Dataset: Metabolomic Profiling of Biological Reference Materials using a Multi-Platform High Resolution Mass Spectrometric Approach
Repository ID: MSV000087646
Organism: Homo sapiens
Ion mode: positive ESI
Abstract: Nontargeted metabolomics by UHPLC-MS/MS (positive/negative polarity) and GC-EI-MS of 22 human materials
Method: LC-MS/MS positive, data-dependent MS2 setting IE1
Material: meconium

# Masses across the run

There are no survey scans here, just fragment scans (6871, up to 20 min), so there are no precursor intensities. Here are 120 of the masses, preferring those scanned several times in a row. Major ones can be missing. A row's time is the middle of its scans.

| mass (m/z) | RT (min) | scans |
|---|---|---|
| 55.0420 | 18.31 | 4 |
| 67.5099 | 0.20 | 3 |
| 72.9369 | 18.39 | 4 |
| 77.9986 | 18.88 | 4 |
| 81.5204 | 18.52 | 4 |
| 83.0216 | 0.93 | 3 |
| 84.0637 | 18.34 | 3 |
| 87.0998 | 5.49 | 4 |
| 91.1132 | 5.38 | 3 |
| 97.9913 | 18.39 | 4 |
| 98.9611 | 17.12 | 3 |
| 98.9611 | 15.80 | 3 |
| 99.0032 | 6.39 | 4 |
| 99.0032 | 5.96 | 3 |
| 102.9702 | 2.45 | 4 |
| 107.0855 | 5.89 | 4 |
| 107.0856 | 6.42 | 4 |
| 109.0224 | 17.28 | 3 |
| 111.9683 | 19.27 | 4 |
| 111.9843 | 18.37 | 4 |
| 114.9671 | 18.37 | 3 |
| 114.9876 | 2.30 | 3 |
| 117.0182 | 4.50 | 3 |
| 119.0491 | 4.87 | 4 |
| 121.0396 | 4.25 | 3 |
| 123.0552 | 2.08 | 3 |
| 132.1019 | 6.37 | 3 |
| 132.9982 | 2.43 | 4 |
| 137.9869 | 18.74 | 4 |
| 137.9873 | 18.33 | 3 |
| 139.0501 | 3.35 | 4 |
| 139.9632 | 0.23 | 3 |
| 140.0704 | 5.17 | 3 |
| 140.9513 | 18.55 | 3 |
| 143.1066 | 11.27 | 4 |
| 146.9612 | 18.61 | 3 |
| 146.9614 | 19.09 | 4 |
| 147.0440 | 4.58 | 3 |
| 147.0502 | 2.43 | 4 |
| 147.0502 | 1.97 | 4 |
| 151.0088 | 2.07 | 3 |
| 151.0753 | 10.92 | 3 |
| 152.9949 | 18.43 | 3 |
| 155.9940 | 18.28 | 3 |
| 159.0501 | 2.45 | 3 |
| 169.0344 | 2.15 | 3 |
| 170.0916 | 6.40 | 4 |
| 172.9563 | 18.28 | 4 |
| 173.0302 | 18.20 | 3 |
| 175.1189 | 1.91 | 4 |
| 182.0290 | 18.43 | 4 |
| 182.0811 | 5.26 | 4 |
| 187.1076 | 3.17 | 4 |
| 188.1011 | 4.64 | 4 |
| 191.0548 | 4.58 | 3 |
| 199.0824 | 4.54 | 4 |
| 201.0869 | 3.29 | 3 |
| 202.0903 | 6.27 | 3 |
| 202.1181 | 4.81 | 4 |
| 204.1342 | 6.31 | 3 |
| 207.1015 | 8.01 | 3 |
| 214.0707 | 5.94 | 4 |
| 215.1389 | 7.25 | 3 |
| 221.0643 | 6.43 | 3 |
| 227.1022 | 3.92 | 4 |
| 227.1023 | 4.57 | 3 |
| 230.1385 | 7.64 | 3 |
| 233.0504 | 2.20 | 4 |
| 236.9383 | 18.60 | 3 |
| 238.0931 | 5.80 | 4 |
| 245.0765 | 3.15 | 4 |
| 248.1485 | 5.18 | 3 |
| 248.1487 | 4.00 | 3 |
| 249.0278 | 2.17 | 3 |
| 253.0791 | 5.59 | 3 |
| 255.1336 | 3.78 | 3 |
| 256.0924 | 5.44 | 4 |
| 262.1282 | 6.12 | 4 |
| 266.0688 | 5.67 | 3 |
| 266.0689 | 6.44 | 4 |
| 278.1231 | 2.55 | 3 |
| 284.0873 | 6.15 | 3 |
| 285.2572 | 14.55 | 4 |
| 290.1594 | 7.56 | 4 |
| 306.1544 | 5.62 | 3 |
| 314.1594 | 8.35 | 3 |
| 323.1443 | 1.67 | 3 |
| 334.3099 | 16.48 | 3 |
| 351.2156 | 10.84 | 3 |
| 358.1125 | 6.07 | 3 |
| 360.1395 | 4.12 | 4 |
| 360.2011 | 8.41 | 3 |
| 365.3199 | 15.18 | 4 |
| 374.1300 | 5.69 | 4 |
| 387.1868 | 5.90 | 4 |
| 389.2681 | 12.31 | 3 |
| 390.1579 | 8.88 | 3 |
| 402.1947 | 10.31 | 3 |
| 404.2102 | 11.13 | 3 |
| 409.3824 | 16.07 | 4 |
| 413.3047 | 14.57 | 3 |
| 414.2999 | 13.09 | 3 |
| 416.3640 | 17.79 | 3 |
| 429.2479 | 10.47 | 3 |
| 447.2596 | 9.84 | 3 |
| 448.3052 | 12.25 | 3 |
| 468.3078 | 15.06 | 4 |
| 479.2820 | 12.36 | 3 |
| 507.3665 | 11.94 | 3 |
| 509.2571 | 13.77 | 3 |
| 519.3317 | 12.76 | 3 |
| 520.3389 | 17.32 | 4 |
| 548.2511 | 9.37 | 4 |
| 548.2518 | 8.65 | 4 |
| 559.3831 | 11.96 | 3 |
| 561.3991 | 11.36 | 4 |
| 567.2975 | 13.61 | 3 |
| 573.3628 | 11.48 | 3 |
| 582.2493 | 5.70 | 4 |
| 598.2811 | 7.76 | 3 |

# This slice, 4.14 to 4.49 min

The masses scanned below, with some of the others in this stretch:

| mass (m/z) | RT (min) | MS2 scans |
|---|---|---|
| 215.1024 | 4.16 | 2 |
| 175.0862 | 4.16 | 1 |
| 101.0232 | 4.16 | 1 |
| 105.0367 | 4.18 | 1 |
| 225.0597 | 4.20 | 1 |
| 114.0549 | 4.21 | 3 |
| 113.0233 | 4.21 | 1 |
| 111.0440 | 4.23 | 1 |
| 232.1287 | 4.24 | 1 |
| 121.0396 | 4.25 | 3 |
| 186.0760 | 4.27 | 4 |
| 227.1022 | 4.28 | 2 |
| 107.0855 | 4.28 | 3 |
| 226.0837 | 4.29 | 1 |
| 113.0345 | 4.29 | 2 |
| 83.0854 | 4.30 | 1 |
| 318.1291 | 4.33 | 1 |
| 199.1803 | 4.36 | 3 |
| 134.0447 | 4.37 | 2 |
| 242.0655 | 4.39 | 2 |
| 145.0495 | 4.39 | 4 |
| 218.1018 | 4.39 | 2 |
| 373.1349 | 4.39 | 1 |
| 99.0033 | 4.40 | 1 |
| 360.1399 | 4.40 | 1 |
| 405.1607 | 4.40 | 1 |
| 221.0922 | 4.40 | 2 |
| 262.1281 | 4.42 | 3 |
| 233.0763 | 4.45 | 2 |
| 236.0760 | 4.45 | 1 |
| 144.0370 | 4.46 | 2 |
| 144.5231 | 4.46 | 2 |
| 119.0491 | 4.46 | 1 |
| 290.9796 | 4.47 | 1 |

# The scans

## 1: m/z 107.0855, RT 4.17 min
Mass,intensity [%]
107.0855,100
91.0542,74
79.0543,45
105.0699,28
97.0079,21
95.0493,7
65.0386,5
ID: Ion formula C8H11+; adduct and structure open.
Annotated peaks:
  m/z 65.0386 C5H5+
  m/z 79.0543 C6H7+
  m/z 91.0542 C7H7+
  m/z 107.0855 C8H11+ precursor
Candidates for C8H12O [M+H-H2O]+, with the chance of each:
  2,5-dimethylcyclohexa-2,4-dien-1-ol, CC1=CC=C(C)C(O)C1, p=7%
  1,5-dimethylcyclohexa-2,4-dien-1-ol, CC1=CC=CC(C)(O)C1, p=6%
  1,4-dimethylcyclohexa-2,4-dien-1-ol, CC1=CCC(C)(O)C=C1, p=5%
  other, p=82%

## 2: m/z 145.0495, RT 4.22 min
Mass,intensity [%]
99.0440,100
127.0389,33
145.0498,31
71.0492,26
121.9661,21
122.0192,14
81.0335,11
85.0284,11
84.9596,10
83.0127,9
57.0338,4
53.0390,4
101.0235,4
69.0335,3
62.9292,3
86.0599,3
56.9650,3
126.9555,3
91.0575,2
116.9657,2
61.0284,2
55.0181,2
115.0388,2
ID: Ion formula C6H9O4+; adduct and structure open.
Annotated peaks:
  m/z 53.0390 C4H5+
  m/z 57.0338 C3H5O+
  m/z 71.0492 C4H7O+
  m/z 81.0335 C5H5O+
  m/z 83.0127 C4H3O2+
  m/z 85.0284 C4H5O2+
  m/z 99.0440 C5H7O2+
  m/z 101.0235 C4H5O3+
  m/z 127.0389 C6H7O3+
  m/z 145.0498 C6H9O4+ precursor

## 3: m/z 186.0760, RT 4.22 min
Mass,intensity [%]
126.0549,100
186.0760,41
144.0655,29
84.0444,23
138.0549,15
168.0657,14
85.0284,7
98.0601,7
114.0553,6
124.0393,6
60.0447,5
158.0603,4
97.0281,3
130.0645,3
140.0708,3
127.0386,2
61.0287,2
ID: Ion formula C8H12NO4+; adduct and structure open.
Annotated peaks:
  m/z 60.0447 C2H6NO+
  m/z 84.0444 C4H6NO+
  m/z 85.0284 C4H5O2+
  m/z 98.0601 C5H8NO+
  m/z 114.0553 C5H8NO2+
  m/z 124.0393 C6H6NO2+
  m/z 126.0549 C6H8NO2+
  m/z 138.0549 C7H8NO2+
  m/z 144.0655 C6H10NO3+
  m/z 168.0657 C8H10NO3+
  m/z 186.0760 C8H12NO4+ precursor

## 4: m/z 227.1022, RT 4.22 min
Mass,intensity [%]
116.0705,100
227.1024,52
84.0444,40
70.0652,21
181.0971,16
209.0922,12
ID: Putatively PyroGlu-Pro (C10H14N2O4, [M+H]+): C1CC(=O)NC1C(=O)N1CCCC1C(=O)O Isomers are not excluded.
Annotated peaks:
  m/z 70.0652 C4H8N+ pyrrolinium (proline/pyrrolidine immonium)
  m/z 84.0444 C4H6NO+
  m/z 116.0705 C5H10NO2+
  m/z 181.0971 C9H13N2O2+
  m/z 209.0922 C10H13N2O3+
  m/z 227.1024 C10H15N2O4+ precursor

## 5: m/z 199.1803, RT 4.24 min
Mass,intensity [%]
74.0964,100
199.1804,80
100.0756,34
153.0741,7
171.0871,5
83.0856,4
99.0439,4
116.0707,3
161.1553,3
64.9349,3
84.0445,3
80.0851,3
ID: Likely formula C11H22N2O ([M+H]+, ion C11H23N2O+).
Annotated peaks:
  m/z 74.0964 C4H12N+
  m/z 83.0856 C6H11+
  m/z 100.0756 C5H10NO+
  m/z 199.1804 C11H23N2O+ precursor
Candidates for C11H22N2O [M+H]+, with the chance of each:
  3-cyclohexyl-1,1-diethylurea, CCN(CC)C(=O)NC1CCCCC1, p=20%
  other, p=80%

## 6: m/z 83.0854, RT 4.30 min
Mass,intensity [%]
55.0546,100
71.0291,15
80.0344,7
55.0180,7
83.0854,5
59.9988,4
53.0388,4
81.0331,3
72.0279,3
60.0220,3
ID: Ion formula C6H11+; adduct and structure open.
Annotated peaks:
  m/z 55.0546 C4H7+
  m/z 83.0854 C6H11+ precursor
Candidates for C6H12O [M+H-H2O]+, with the chance of each:
  3-Hexen-1-ol, CCC=CCCO, p=20%
  1-hexen-3-ol, C=CC(O)CCC, p=8%
  Cyclohexanol, OC1CCCCC1, p=6%
  other, p=66%

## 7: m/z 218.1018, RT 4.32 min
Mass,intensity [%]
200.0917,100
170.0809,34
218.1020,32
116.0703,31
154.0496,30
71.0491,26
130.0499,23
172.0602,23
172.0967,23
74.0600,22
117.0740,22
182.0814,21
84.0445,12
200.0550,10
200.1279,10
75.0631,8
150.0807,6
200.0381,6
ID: Likely formula C9H15NO5 ([M+H]+, ion C9H16NO5+).
Annotated peaks:
  m/z 71.0491 C4H7O+
  m/z 74.0600 C3H8NO+
  m/z 84.0445 C4H6NO+
  m/z 116.0703 C5H10NO2+
  m/z 130.0499 C5H8NO3+
  m/z 154.0496 C7H8NO3+
  m/z 170.0809 C8H12NO3+
  m/z 172.0602 C7H10NO4+
  m/z 172.0967 C8H14NO3+
  m/z 182.0814 C9H12NO3+
  m/z 200.0917 C9H14NO4+
  m/z 218.1020 C9H16NO5+ precursor

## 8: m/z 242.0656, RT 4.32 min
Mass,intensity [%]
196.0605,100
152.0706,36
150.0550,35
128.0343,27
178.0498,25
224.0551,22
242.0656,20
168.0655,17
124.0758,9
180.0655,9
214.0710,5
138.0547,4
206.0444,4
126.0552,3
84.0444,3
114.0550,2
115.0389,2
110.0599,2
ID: Ion formula C10H12NO6+; adduct and structure open.
Annotated peaks:
  m/z 124.0758 C7H10NO+
  m/z 128.0343 C5H6NO3+
  m/z 150.0550 C8H8NO2+
  m/z 152.0706 C8H10NO2+
  m/z 168.0655 C8H10NO3+
  m/z 178.0498 C9H8NO3+
  m/z 180.0655 C9H10NO3+
  m/z 196.0605 C9H10NO4+
  m/z 214.0710 C9H12NO5+
  m/z 224.0551 C10H10NO5+
  m/z 242.0656 C10H12NO6+ precursor

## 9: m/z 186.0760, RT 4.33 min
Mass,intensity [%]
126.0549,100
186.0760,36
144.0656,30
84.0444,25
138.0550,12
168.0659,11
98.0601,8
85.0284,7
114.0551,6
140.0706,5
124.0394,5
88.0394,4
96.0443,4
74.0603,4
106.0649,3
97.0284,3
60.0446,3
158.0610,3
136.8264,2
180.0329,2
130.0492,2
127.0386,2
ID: Ion formula C8H12NO4+; adduct and structure open.
Annotated peaks:
  m/z 84.0444 C4H6NO+
  m/z 85.0284 C4H5O2+
  m/z 88.0394 C3H6NO2+
  m/z 98.0601 C5H8NO+
  m/z 114.0551 C5H8NO2+
  m/z 124.0394 C6H6NO2+
  m/z 126.0549 C6H8NO2+
  m/z 138.0550 C7H8NO2+
  m/z 140.0706 C7H10NO2+
  m/z 144.0656 C6H10NO3+
  m/z 168.0659 C8H10NO3+
  m/z 186.0760 C8H12NO4+ precursor

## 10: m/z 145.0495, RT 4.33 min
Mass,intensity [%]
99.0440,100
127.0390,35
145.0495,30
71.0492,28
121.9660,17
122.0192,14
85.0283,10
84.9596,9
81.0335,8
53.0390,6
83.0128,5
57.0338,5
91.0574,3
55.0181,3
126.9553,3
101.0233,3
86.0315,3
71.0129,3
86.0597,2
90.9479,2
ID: Ion formula C6H9O4+; adduct and structure open.
Annotated peaks:
  m/z 53.0390 C4H5+
  m/z 57.0338 C3H5O+
  m/z 71.0492 C4H7O+
  m/z 81.0335 C5H5O+
  m/z 83.0128 C4H3O2+
  m/z 85.0283 C4H5O2+
  m/z 99.0440 C5H7O2+
  m/z 127.0390 C6H7O3+
  m/z 145.0495 C6H9O4+ precursor

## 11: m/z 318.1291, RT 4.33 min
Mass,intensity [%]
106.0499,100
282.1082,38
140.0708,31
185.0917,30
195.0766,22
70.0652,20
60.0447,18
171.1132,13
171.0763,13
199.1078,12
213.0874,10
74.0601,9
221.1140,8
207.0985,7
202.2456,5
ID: Ion formula C12H20N3O7+; adduct and structure open.
Annotated peaks:
  m/z 60.0447 C2H6NO+
  m/z 70.0652 C4H8N+
  m/z 74.0601 C3H8NO+
  m/z 106.0499 C3H8NO3+
  m/z 140.0708 C7H10NO2+
  m/z 171.0763 C7H11N2O3+
  m/z 171.1132 C8H15N2O2+
  m/z 185.0917 C8H13N2O3+
  m/z 195.0766 C9H11N2O3+
  m/z 199.1078 C9H15N2O3+
  m/z 207.0985 C7H15N2O5+
  m/z 213.0874 C9H13N2O4+
  m/z 221.1140 C8H17N2O5+
  m/z 282.1082 C12H16N3O5+
Candidates, with the chance of each:
  Glu-Thr-Ser, CC(O)C(NC(=O)C(N)CCC(=O)O)C(=O)NC(CO)C(=O)O as [M+H-H2O]+, p=24%
  CC(O)C(NC(=O)C1CCC(=O)N1)C(=O)NC(CO)C(=O)O as [M+H]+ (in silico), p=5%
  other, p=71%

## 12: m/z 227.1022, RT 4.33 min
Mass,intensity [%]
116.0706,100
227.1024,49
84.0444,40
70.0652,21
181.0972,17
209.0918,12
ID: [M+H]+ of PyroGlu-Pro (C10H14N2O4); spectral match. O=C1CCC(C(=O)N2CCCC2C(=O)O)N1 No standard was run, so an isomer is possible.
Annotated peaks:
  m/z 70.0652 C4H8N+ pyrrolinium (proline/pyrrolidine immonium)
  m/z 84.0444 C4H6NO+
  m/z 116.0706 C5H10NO2+
  m/z 181.0972 C9H13N2O2+
  m/z 209.0918 C10H13N2O3+
  m/z 227.1024 C10H15N2O4+ precursor

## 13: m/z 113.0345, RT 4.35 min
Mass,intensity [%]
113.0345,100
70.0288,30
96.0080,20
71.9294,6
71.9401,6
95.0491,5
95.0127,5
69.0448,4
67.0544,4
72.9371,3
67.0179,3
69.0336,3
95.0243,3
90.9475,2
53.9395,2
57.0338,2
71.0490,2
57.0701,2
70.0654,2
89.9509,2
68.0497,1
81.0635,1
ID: Likely formula C4H4N2O2 ([M+H]+, ion C4H5N2O2+).
Annotated peaks:
  m/z 57.0338 C3H5O+
  m/z 69.0448 C3H5N2+
  m/z 70.0288 C3H4NO+
  m/z 95.0243 C4H3N2O+
  m/z 96.0080 C4H2NO2+
  m/z 113.0345 C4H5N2O2+ precursor
Candidates for C4H4N2O2 [M+H]+, with the chance of each:
  Uracil, O=c1cc[nH]c(=O)[nH]1, p=49%
  other, p=51%

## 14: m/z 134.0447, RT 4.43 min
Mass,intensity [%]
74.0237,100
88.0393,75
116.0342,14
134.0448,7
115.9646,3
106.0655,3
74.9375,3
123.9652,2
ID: Likely Aspartic acid, NC(CC(=O)O)C(=O)O or a close isomer (C4H7NO4, [M+H]+). Class: Carboxylic acids and derivatives.
Annotated peaks:
  m/z 74.0237 C2H4NO2+
  m/z 88.0393 C3H6NO2+
  m/z 116.0342 C4H6NO3+
  m/z 134.0448 C4H8NO4+ precursor
Candidates for C4H7NO4 [M+H]+, with the chance of each:
  Aspartic acid, NC(CC(=O)O)C(=O)O, p=48%
  other, p=52%

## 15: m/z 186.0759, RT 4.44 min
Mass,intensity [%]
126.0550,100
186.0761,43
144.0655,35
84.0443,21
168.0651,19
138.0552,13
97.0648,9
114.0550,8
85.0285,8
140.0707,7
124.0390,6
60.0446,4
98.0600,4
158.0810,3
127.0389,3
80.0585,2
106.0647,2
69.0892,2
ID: Ion formula C8H12NO4+; adduct and structure open.
Annotated peaks:
  m/z 84.0443 C4H6NO+
  m/z 85.0285 C4H5O2+
  m/z 97.0648 C6H9O+
  m/z 114.0550 C5H8NO2+
  m/z 124.0390 C6H6NO2+
  m/z 126.0550 C6H8NO2+
  m/z 138.0552 C7H8NO2+
  m/z 140.0707 C7H10NO2+
  m/z 144.0655 C6H10NO3+
  m/z 168.0651 C8H10NO3+
  m/z 186.0761 C8H12NO4+ precursor

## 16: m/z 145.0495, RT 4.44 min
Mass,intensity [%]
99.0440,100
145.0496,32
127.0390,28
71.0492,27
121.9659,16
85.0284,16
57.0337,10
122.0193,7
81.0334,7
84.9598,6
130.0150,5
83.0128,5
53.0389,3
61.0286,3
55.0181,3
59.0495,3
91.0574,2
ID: Ion formula C6H9O4+; adduct and structure open.
Annotated peaks:
  m/z 57.0337 C3H5O+
  m/z 71.0492 C4H7O+
  m/z 81.0334 C5H5O+
  m/z 83.0128 C4H3O2+
  m/z 85.0284 C4H5O2+
  m/z 99.0440 C5H7O2+
  m/z 127.0390 C6H7O3+
  m/z 145.0496 C6H9O4+ precursor

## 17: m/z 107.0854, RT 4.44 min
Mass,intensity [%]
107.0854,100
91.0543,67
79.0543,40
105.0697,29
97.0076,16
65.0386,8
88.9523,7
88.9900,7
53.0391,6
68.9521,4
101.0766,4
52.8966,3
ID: Ion formula C8H11+; adduct and structure open.
Annotated peaks:
  m/z 53.0391 C4H5+
  m/z 65.0386 C5H5+
  m/z 79.0543 C6H7+
  m/z 91.0543 C7H7+
  m/z 107.0854 C8H11+ precursor
Candidates for C8H12O [M+H-H2O]+, with the chance of each:
  2,5-dimethylcyclohexa-2,4-dien-1-ol, CC1=CC=C(C)C(O)C1, p=7%
  1,5-dimethylcyclohexa-2,4-dien-1-ol, CC1=CC=CC(C)(O)C1, p=6%
  1,4-dimethylcyclohexa-2,4-dien-1-ol, CC1=CCC(C)(O)C=C1, p=5%
  other, p=82%

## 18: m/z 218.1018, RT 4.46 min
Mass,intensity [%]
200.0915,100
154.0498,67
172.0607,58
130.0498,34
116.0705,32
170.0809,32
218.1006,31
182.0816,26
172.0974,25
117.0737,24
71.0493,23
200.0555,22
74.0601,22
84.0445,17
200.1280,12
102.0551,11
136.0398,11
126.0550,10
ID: Likely formula C9H15NO5 ([M+H]+, ion C9H16NO5+).
Annotated peaks:
  m/z 71.0493 C4H7O+
  m/z 74.0601 C3H8NO+
  m/z 84.0445 C4H6NO+
  m/z 102.0551 C4H8NO2+
  m/z 116.0705 C5H10NO2+
  m/z 126.0550 C6H8NO2+
  m/z 130.0498 C5H8NO3+
  m/z 136.0398 C7H6NO2+
  m/z 154.0498 C7H8NO3+
  m/z 170.0809 C8H12NO3+
  m/z 172.0607 C7H10NO4+
  m/z 172.0974 C8H14NO3+
  m/z 182.0816 C9H12NO3+
  m/z 200.0915 C9H14NO4+
  m/z 218.1006 C9H16NO5+ precursor

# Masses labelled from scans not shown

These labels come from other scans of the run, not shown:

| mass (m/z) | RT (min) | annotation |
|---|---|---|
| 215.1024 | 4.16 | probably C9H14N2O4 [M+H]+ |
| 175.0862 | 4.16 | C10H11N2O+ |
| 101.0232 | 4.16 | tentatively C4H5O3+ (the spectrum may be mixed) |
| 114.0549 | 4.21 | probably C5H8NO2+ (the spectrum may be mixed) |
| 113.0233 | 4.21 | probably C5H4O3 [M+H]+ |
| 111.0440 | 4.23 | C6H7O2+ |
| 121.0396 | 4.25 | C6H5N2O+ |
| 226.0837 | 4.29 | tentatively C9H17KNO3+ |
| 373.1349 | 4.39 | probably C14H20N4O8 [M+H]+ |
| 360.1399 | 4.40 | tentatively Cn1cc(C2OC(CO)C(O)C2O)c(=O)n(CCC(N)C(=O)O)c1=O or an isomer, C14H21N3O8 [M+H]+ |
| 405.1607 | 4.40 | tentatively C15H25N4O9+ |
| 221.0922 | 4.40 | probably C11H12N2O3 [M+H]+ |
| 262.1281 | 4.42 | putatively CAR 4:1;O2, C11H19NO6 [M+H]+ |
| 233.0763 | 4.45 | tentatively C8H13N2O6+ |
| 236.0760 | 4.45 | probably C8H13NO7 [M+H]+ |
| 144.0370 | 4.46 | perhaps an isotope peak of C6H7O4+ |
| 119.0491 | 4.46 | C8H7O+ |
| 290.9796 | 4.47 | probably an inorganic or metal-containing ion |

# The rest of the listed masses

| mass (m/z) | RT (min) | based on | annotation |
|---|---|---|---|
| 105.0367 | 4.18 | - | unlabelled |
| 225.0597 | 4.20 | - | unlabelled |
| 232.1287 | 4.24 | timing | probably [M+NH4]+ of the molecule that gives 215.1024 (C9H14N2O4) |
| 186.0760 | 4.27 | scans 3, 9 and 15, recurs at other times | C8H12NO4+ (perhaps background, or a peak's tail) |
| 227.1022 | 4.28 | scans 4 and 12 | putatively PyroGlu-Pro, C10H14N2O4 [M+H]+ |
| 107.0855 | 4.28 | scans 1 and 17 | C8H11+ |
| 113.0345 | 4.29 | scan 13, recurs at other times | probably C4H4N2O2 [M+H]+ (perhaps background, or a peak's tail) |
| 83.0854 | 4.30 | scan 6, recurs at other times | C6H11+ (perhaps background, or a peak's tail) |
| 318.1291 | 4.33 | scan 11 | C12H20N3O7+ |
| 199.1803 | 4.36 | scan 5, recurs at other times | probably C11H22N2O [M+H]+ (perhaps background, or a peak's tail) |
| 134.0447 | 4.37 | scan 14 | likely Aspartic acid or an isomer, C4H7NO4 [M+H]+ |
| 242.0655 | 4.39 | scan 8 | C10H12NO6+ |
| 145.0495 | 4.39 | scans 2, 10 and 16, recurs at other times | C6H9O4+ (perhaps background, or a peak's tail) |
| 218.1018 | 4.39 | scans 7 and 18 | probably C9H15NO5 [M+H]+ |
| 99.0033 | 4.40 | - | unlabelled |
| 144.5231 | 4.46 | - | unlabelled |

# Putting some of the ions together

- At 4.16 min, 2 masses probably come from one molecule, C9H14N2O4: 215.1024 [M+H]+ and 232.1287 [M+NH4]+.